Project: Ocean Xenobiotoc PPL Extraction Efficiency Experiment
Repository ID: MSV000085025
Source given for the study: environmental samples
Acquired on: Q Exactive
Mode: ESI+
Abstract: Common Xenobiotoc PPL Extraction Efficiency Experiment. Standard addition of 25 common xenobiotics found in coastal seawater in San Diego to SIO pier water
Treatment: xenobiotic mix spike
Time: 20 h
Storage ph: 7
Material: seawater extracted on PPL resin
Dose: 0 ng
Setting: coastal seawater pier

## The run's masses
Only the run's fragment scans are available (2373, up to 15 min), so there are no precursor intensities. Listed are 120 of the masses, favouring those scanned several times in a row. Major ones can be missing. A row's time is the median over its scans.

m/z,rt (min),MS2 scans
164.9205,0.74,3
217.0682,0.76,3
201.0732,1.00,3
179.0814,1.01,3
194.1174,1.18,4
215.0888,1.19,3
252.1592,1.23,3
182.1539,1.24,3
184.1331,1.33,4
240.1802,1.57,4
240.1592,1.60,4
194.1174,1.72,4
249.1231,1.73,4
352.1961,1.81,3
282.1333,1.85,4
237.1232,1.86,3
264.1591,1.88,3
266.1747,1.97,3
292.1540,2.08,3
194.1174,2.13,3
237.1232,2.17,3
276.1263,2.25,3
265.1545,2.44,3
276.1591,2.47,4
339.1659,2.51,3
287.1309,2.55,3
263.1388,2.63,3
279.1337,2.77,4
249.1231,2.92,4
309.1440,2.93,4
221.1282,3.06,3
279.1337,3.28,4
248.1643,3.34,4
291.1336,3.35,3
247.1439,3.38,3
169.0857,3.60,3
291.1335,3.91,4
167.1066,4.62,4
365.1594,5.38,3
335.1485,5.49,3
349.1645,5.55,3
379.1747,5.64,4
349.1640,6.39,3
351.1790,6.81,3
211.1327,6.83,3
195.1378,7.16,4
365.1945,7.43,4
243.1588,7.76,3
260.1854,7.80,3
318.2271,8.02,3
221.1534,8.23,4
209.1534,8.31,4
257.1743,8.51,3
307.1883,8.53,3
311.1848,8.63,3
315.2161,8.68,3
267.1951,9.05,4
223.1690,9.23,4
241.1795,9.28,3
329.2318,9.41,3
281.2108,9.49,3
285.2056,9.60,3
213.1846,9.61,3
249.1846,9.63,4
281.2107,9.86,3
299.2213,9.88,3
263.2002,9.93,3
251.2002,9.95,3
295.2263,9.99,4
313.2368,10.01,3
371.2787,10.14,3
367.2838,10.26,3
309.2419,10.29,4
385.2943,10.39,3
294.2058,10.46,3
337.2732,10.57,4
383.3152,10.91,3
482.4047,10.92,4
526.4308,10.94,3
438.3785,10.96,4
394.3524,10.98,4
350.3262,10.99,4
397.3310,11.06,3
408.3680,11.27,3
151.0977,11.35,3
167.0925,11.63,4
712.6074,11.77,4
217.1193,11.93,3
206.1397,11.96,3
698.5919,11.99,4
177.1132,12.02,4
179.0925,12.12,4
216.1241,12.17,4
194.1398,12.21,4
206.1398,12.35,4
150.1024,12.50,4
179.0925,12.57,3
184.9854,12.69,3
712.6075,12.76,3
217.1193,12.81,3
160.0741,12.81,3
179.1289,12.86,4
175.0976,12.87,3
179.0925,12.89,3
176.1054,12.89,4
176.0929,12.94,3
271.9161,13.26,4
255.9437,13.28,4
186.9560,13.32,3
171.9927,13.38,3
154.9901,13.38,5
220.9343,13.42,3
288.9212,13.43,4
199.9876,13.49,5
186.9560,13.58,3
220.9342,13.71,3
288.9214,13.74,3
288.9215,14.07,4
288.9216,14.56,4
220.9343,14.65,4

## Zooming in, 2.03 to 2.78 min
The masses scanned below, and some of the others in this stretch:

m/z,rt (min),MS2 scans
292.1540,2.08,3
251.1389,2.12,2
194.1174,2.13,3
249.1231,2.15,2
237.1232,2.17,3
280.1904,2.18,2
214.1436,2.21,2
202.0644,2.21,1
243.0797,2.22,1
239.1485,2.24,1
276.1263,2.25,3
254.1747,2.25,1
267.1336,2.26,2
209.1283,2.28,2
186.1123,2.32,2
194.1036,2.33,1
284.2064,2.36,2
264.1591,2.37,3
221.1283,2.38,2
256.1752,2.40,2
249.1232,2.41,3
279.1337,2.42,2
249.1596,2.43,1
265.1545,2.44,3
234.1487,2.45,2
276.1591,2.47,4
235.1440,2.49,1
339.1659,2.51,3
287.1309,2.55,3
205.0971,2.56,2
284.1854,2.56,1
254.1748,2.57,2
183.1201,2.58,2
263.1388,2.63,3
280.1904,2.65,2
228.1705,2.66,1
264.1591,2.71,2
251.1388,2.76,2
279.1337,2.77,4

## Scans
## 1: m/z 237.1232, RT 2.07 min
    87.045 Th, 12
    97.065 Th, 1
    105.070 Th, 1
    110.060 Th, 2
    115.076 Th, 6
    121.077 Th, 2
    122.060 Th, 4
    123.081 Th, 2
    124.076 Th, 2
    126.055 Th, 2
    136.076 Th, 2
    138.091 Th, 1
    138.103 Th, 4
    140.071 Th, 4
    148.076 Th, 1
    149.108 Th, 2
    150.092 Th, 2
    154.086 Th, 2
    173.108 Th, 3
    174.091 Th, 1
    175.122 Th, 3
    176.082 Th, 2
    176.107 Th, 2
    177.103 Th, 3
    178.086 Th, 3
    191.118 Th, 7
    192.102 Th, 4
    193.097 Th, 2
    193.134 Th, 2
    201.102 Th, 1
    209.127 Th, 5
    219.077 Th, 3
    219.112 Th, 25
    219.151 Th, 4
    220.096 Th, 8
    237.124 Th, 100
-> The ion is C12H17N2O3+.

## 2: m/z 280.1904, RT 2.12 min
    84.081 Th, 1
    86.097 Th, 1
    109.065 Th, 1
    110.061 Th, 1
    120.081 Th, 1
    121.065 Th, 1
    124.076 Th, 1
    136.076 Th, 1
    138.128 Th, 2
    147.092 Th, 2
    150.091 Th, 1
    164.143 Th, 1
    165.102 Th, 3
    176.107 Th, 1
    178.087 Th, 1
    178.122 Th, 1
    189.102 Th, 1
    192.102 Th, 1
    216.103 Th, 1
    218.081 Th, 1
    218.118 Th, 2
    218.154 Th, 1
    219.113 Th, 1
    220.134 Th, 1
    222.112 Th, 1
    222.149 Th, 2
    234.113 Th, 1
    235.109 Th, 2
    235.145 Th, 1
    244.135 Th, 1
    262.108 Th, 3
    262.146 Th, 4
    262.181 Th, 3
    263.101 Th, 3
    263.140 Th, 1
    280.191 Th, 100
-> Ion formula probably C16H26NO3+. This spectrum alone may not be enough to confirm it.

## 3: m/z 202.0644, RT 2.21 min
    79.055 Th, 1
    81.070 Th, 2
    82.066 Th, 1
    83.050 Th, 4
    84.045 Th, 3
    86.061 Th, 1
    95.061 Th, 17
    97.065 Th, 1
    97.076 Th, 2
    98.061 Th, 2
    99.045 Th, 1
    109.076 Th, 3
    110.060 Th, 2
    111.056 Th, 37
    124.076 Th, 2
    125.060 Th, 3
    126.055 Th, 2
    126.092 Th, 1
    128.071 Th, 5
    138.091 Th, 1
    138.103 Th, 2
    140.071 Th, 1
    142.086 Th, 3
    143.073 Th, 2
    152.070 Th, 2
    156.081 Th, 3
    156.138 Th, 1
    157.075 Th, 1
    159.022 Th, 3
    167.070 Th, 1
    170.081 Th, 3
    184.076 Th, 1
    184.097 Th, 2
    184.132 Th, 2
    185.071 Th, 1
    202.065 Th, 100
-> Ion formula probably C7H12N3O2S+.
Assigned peaks:
- 202.065: C7H12N3O2S+ (precursor)
- 159.022: C5H7N2O2S+ (loss of C2H5N)
- 142.086: C7H12NO2+ (loss of N2S)
- 138.103: C7H12N3+ (loss of O2S)
- 128.071: C6H10NO2+ (loss of CH2N2S)
- 126.055: C6H8NO2+ (loss of CH4N2S)
- 124.076: C7H10NO+ (loss of H2N2OS)
- 111.056: C5H7N2O+ (loss of C2H5NOS)
- 110.060: C6H8NO+ (loss of CH4N2OS)
- 109.076: C6H9N2+ (loss of CH3NO2S)
- 98.061: C5H8NO+
- 97.076: C5H9N2+
- 95.061: C5H7N2+
- 84.045: C4H6NO+
- 83.050: C5H7O+
- 81.070: C6H9+

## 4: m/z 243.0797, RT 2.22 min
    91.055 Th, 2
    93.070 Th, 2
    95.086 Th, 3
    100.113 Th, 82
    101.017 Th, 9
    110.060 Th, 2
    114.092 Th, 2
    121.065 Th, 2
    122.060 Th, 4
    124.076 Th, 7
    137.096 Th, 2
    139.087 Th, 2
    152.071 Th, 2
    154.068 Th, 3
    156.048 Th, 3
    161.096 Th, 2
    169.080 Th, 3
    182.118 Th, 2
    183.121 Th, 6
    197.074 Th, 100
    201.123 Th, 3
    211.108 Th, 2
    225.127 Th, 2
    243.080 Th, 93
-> C10H15N2O3S+; most likely C10H14N2O3S as [M+H]+. No structure assigned.
Assigned peaks:
- 243.080: C10H15N2O3S+ (precursor)
- 197.074: C9H13N2OS+ (loss of CH2O2)
- 124.076: C7H10NO+
- 122.060: C7H8NO+
- 101.017: C3H5N2S+

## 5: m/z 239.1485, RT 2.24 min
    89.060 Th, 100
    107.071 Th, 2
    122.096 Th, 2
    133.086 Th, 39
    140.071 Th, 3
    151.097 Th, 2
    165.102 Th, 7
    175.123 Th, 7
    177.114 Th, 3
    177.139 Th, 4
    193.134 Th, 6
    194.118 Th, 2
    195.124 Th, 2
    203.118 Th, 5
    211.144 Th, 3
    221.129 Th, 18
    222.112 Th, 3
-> Small ions: 165.102 C9H13N2O+, 89.060 C4H9O2+. Commonly read as 89.060 (polyethylene glycol unit), though other structures fit. Tentative formulas, best first: C10H23O6+ 0.49. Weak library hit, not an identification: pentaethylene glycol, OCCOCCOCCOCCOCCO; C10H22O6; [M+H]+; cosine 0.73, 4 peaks.

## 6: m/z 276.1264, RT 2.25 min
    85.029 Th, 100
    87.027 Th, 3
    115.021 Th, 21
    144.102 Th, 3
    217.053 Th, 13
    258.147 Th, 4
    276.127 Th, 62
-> Ion formula probably C12H22NO4S+.
Assigned peaks:
- 276.127: C12H22NO4S+ (precursor)
- 217.053: C9H13O4S+ (loss of C3H9N)
- 115.021: C5H7OS+
- 85.029: C4H5O2+

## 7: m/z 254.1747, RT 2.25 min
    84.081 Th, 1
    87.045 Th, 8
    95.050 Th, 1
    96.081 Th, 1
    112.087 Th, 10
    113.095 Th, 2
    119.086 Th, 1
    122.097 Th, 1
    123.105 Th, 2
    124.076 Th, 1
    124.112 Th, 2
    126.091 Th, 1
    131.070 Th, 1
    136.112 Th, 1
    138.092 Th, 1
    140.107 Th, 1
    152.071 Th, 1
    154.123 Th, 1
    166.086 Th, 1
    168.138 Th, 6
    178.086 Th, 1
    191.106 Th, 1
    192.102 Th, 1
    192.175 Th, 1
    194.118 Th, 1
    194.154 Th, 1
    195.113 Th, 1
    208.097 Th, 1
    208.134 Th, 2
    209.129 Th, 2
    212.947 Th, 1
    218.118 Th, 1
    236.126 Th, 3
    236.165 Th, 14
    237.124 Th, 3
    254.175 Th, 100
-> The ion is C14H24NO3+.
Assigned peaks:
- 254.175: C14H24NO3+ (precursor)
- 236.165: C14H22NO2+ (loss of H2O)
- 208.134: C12H18NO2+ (loss of C2H6O)
- 194.154: C12H20NO+ (loss of C2H4O2)
- 194.118: C11H16NO2+ (loss of C3H8O)
- 192.175: C13H22N+ (loss of CH2O3)
- 192.102: C11H14NO2+
- 168.138: C10H18NO+ (loss of C4H6O2)
- 166.086: C9H12NO2+ (loss of C5H12O)
- 154.123: C9H16NO+
- 152.071: C8H10NO2+
- 140.107: C8H14NO+
- 138.092: C8H12NO+
- 136.112: C9H14N+
- 131.070: C6H11O3+
- 126.091: C7H12NO+
- 124.112: C8H14N+
- 124.076: C7H10NO+
- 122.097: C8H12N+
- 119.086: C9H11+
- 96.081: C6H10N+
- 95.050: C6H7O+
- 87.045: C4H7O2+
- 84.081: C5H10N+

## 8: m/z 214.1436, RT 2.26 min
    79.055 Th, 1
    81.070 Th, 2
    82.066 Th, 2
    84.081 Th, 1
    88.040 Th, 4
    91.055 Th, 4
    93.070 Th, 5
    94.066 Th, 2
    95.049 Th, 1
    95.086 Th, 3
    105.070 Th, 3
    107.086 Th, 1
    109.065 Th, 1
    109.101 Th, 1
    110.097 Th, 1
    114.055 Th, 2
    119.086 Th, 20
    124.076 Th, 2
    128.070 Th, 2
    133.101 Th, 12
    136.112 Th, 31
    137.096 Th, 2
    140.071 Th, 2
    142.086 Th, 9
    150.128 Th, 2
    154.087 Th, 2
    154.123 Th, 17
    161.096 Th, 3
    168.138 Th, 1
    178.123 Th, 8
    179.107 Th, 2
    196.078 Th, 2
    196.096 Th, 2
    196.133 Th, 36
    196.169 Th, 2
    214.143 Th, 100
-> C11H20NO3+; most likely C11H19NO3 as [M+H]+. No structure assigned.
Assigned peaks:
- 214.143: C11H20NO3+ (precursor)
- 196.133: C11H18NO2+ (loss of H2O)
- 179.107: C11H15O2+ (loss of H2O + NH3)
- 178.123: C11H16NO+ (loss of 2 H2O)
- 161.096: C11H13O+ (loss of 2 H2O + NH3)
- 154.123: C9H16NO+ (loss of C2H4O2)
- 154.087: C8H12NO2+ (loss of C3H8O)
- 150.128: C10H16N+ (loss of CH2O2 + H2O)
- 142.086: C7H12NO2+ (loss of C4H8O)
- 140.071: C7H10NO2+ (loss of C4H10O)
- 137.096: C9H13O+ (loss of C2H7NO2)
- 136.112: C9H14N+ (loss of C2H6O3)
- 128.070: C6H10NO2+ (loss of C5H10O)
- 124.076: C7H10NO+ (loss of C4H10O2)
- 119.086: C9H11+
- 114.055: C5H8NO2+
- 105.070: C8H9+
- 95.086: C7H11+
- 94.066: C6H8N+
- 93.070: C7H9+
- 91.055: C7H7+
- 88.040: C3H6NO2+
- 82.066: C5H8N+
- 81.070: C6H9+

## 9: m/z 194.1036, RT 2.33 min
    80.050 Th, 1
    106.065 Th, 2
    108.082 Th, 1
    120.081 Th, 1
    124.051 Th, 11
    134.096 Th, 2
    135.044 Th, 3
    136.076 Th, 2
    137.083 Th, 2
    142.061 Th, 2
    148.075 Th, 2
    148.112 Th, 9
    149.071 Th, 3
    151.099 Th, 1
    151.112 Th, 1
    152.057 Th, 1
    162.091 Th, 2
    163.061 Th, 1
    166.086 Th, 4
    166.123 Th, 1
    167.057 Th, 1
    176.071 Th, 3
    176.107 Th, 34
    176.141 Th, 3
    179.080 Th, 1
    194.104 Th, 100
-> Ion formula probably C8H12N5O+.

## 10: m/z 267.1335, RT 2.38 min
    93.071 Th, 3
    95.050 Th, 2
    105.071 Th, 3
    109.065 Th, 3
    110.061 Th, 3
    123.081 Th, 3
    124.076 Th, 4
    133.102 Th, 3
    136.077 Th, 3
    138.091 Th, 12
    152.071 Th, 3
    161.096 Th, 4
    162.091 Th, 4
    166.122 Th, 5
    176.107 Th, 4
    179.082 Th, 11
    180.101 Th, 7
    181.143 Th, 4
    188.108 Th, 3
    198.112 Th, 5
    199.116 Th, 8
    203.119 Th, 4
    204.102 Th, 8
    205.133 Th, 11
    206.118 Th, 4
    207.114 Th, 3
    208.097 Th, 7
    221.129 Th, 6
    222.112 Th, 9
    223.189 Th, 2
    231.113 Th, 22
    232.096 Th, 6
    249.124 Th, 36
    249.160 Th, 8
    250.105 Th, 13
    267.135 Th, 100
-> C13H19N2O4+; most likely C13H18N2O4 as [M+H]+. No structure assigned.
Assigned peaks:
- 267.135: C13H19N2O4+ (precursor)
- 249.124: C13H17N2O3+ (loss of H2O)
- 231.113: C13H15N2O2+ (loss of 2 H2O)
- 221.129: C12H17N2O2+ (loss of CH2O2)
- 208.097: C11H14NO3+ (loss of C2H5NO)
- 206.118: C12H16NO2+ (loss of CH3NO2)
- 205.133: C12H17N2O+ (loss of CH2O3)
- 204.102: C12H14NO2+ (loss of CH5NO2)
- 203.119: C12H15N2O+ (loss of CH2O2 + H2O)
- 198.112: C10H16NO3+ (loss of C3H3NO)
- 188.108: C12H14NO+ (loss of CH5NO3)
- 180.101: C10H14NO2+ (loss of C3H5NO2)
- 179.082: C9H11N2O2+ (loss of C4H8O2)
- 176.107: C11H14NO+ (loss of C2H5NO3)
- 166.122: C10H16NO+
- 161.096: C11H13O+
- 152.071: C8H10NO2+
- 138.091: C8H12NO+
- 136.077: C8H10NO+
- 124.076: C7H10NO+
- 123.081: C8H11O+
- 110.061: C6H8NO+
- 109.065: C7H9O+
- 105.071: C8H9+
- 95.050: C6H7O+
- 93.071: C7H9+

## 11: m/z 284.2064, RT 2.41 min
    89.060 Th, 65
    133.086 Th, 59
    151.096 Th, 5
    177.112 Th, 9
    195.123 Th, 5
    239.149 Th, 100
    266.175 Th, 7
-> [M+NH4]+ of C12H26O6; best candidate, uncertain: 3,6,9,12,15-Pentaoxaheptadecan-1-ol, CCOCCOCCOCCOCCOCCO.
Assigned peaks:
- 239.149: C10H23O6+ (loss of C2H7N)
- 195.123: C8H19O5+ (loss of C4H11NO)
- 151.096: C6H15O4+
- 89.060: C4H9O2+
Structure candidates for C12H26O6 [M+NH4]+, most likely first:
- 3,6,9,12,15-Pentaoxaheptadecan-1-ol, CCOCCOCCOCCOCCOCCO 55%
- other 45%

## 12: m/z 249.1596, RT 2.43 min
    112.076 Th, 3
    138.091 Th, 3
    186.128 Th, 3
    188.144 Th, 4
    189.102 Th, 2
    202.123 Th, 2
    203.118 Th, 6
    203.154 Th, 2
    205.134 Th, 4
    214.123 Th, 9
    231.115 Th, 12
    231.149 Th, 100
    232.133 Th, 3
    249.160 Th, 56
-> C14H21N2O2+; most likely C14H20N2O2 as [M+H]+. No structure assigned.
Assigned peaks:
- 249.160: C14H21N2O2+ (precursor)
- 231.149: C14H19N2O+ (loss of H2O)
- 214.123: C14H16NO+ (loss of H2O + NH3)
- 203.118: C12H15N2O+ (loss of C2H6O)
- 188.144: C13H18N+ (loss of CH3NO2)

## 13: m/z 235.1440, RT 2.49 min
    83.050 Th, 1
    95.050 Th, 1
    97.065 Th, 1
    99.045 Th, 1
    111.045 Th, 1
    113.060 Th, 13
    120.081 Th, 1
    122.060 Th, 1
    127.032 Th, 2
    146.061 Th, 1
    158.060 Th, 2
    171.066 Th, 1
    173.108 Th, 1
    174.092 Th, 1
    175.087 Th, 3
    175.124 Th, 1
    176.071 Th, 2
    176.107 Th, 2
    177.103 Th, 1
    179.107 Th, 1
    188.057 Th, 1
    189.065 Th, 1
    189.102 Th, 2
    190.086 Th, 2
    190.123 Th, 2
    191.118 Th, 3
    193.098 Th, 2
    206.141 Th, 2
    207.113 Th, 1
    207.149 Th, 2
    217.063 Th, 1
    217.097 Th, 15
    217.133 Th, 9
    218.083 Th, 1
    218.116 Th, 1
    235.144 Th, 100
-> The ion is C13H19N2O2+. This ion alone may not settle the call.
Assigned peaks:
- 235.144: C13H19N2O2+ (precursor)
- 207.149: C12H19N2O+ (loss of CO)
- 207.113: C11H15N2O2+ (loss of C2H4)
- 206.141: C12H18N2O+•
- 193.098: C10H13N2O2+ (loss of C3H6)
- 191.118: C11H15N2O+ (loss of C2H4O)
- 190.123: C12H16NO+ (loss of CH3NO)
- 190.086: C11H12NO2+ (loss of C2H7N)
- 189.102: C11H13N2O+ (loss of C2H6O)
- 179.107: C11H15O2+ (loss of C2H4N2)
- 177.103: C10H13N2O+ (loss of C3H6O)
- 176.107: C11H14NO+ (loss of C2H5NO)
- 176.071: C10H10NO2+ (loss of C3H9N)
- 175.124: C11H15N2+ (loss of C2H4O2)
- 175.087: C10H11N2O+ (loss of C3H8O)
- 174.092: C11H12NO+ (loss of C2H7NO)
- 173.108: C11H13N2+ (loss of C2H6O2)
- 158.060: C10H8NO+
- 146.061: C9H8NO+ (loss of C4H11NO)
- 122.060: C7H8NO+
- 120.081: C8H10N+
- 113.060: C6H9O2+
- 111.045: C6H7O2+
- 99.045: C5H7O2+
- 97.065: C6H9O+
- 95.050: C6H7O+
- 83.050: C5H7O+

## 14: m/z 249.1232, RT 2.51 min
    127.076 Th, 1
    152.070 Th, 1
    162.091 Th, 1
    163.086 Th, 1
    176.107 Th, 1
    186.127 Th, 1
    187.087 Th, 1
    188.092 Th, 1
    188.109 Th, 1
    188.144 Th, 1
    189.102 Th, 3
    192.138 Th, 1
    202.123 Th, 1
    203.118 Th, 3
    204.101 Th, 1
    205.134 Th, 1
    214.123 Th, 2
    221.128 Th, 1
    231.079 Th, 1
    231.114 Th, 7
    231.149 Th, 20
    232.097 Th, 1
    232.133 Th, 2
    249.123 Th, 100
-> The ion is C13H17N2O3+.

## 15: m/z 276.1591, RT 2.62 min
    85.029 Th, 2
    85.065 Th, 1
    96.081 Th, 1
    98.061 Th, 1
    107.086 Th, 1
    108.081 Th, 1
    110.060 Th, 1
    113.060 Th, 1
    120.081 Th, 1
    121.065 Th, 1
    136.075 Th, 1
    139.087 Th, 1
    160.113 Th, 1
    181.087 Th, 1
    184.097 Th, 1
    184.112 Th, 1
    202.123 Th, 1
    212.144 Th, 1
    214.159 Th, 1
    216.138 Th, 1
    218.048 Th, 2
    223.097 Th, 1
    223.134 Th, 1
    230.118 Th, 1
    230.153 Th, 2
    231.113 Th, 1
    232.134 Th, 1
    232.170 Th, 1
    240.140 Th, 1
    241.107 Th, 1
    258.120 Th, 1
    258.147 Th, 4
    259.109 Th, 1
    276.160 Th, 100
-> The ion is C16H22NO3+.
Assigned peaks:
- 276.160: C16H22NO3+ (precursor)
- 240.140: C16H18NO+ (loss of 2 H2O)
- 232.170: C15H22NO+ (loss of CO2)
- 232.134: C14H18NO2+ (loss of C2H4O)
- 230.118: C14H16NO2+ (loss of C2H6O)
- 223.134: C13H19O3+ (loss of C3H3N)
- 216.138: C14H18NO+ (loss of C2H4O2)
- 212.144: C15H18N+ (loss of CH2O2 + H2O)
- 202.123: C13H16NO+ (loss of C3H6O2)
- 184.112: C13H14N+ (loss of C3H8O3)
- 184.097: C9H14NO3+ (loss of C7H8)
- 181.087: C10H13O3+ (loss of C6H9N)
- 160.113: C11H14N+
- 136.075: C8H10NO+
- 121.065: C8H9O+
- 120.081: C8H10N+
- 113.060: C6H9O2+
- 110.060: C6H8NO+
- 108.081: C7H10N+
- 107.086: C8H11+
- 98.061: C5H8NO+
- 96.081: C6H10N+
- 85.065: C5H9O+
- 85.029: C4H5O2+
Structure candidates for C16H21NO3 [M+H]+, most likely first:
- Annotine, CC12CC34C5CCCN3CC=CC4(O)C1CC5OC2=O 6%
- CC1CC2CC3=C1C(=O)OC31CCCN1CCCC2=O 5%
- O=C1CC2=C(CCCN3CCC4=CCC(O)CC423)CO1 4%
- other 85%

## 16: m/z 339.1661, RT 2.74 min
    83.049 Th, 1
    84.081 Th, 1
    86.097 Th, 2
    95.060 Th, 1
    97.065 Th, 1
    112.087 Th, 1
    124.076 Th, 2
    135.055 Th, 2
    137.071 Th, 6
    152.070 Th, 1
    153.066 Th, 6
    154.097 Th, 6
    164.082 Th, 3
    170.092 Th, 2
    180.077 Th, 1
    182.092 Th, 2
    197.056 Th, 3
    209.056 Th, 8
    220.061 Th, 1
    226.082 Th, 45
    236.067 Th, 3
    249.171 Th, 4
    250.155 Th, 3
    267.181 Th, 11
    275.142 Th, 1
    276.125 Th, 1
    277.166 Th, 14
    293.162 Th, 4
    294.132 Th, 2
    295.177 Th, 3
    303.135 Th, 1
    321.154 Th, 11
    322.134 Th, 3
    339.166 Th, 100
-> Ion formula probably C15H23N4O5+.
Assigned peaks:
- 339.166: C15H23N4O5+ (precursor)
- 295.177: C14H23N4O3+ (loss of CO2)
- 293.162: C14H21N4O3+ (loss of CH2O2)
- 277.166: C14H21N4O2+ (loss of CH2O3)
- 267.181: C13H23N4O2+ (loss of C2O3)
- 250.155: C13H20N3O2+ (loss of C2H3NO3)
- 249.171: C13H21N4O+ (loss of C2H2O4)
- 236.067: C10H10N3O4+
- 226.082: C9H12N3O4+
- 209.056: C9H9N2O4+
- 197.056: C8H9N2O4+
- 182.092: C8H12N3O2+
- 164.082: C8H10N3O+
- 154.097: C7H12N3O+
- 153.066: C7H9N2O2+
- 137.071: C7H9N2O+
- 124.076: C7H10NO+

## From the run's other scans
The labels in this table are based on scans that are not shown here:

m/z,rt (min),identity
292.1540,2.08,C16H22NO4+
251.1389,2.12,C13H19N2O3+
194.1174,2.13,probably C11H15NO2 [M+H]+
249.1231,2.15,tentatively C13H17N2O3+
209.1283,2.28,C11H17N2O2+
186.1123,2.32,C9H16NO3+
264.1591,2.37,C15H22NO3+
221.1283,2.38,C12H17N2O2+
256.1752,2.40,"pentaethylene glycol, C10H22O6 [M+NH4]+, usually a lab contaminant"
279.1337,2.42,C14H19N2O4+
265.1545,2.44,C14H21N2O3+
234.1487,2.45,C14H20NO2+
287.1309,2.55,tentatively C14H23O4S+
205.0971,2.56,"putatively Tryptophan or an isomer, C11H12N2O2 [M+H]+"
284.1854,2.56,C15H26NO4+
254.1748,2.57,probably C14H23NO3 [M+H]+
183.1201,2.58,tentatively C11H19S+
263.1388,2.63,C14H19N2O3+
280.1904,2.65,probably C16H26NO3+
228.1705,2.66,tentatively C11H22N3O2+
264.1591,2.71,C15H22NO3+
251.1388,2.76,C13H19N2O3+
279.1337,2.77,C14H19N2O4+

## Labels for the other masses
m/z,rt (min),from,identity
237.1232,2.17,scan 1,probably C12H17N2O3+
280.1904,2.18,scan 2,tentatively C16H26NO3+
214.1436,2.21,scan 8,probably C11H19NO3 [M+H]+
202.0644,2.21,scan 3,tentatively C7H12N3O2S+
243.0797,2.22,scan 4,probably C10H14N2O3S [M+H]+
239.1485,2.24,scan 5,not assigned
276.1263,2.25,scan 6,tentatively C12H22NO4S+
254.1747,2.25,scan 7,C14H24NO3+
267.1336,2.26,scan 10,probably C13H18N2O4 [M+H]+
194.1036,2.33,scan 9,tentatively C8H12N5O+
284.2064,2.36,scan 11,"tentatively 3,6,9,12,15-Pentaoxaheptadecan-1-ol, C12H26O6 [M+NH4]+, usually a lab contaminant"
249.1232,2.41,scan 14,probably C13H17N2O3+
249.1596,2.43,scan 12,probably C14H20N2O2 [M+H]+
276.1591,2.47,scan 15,C16H22NO3+
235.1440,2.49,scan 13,probably C13H19N2O2+
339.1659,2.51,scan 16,tentatively C15H23N4O5+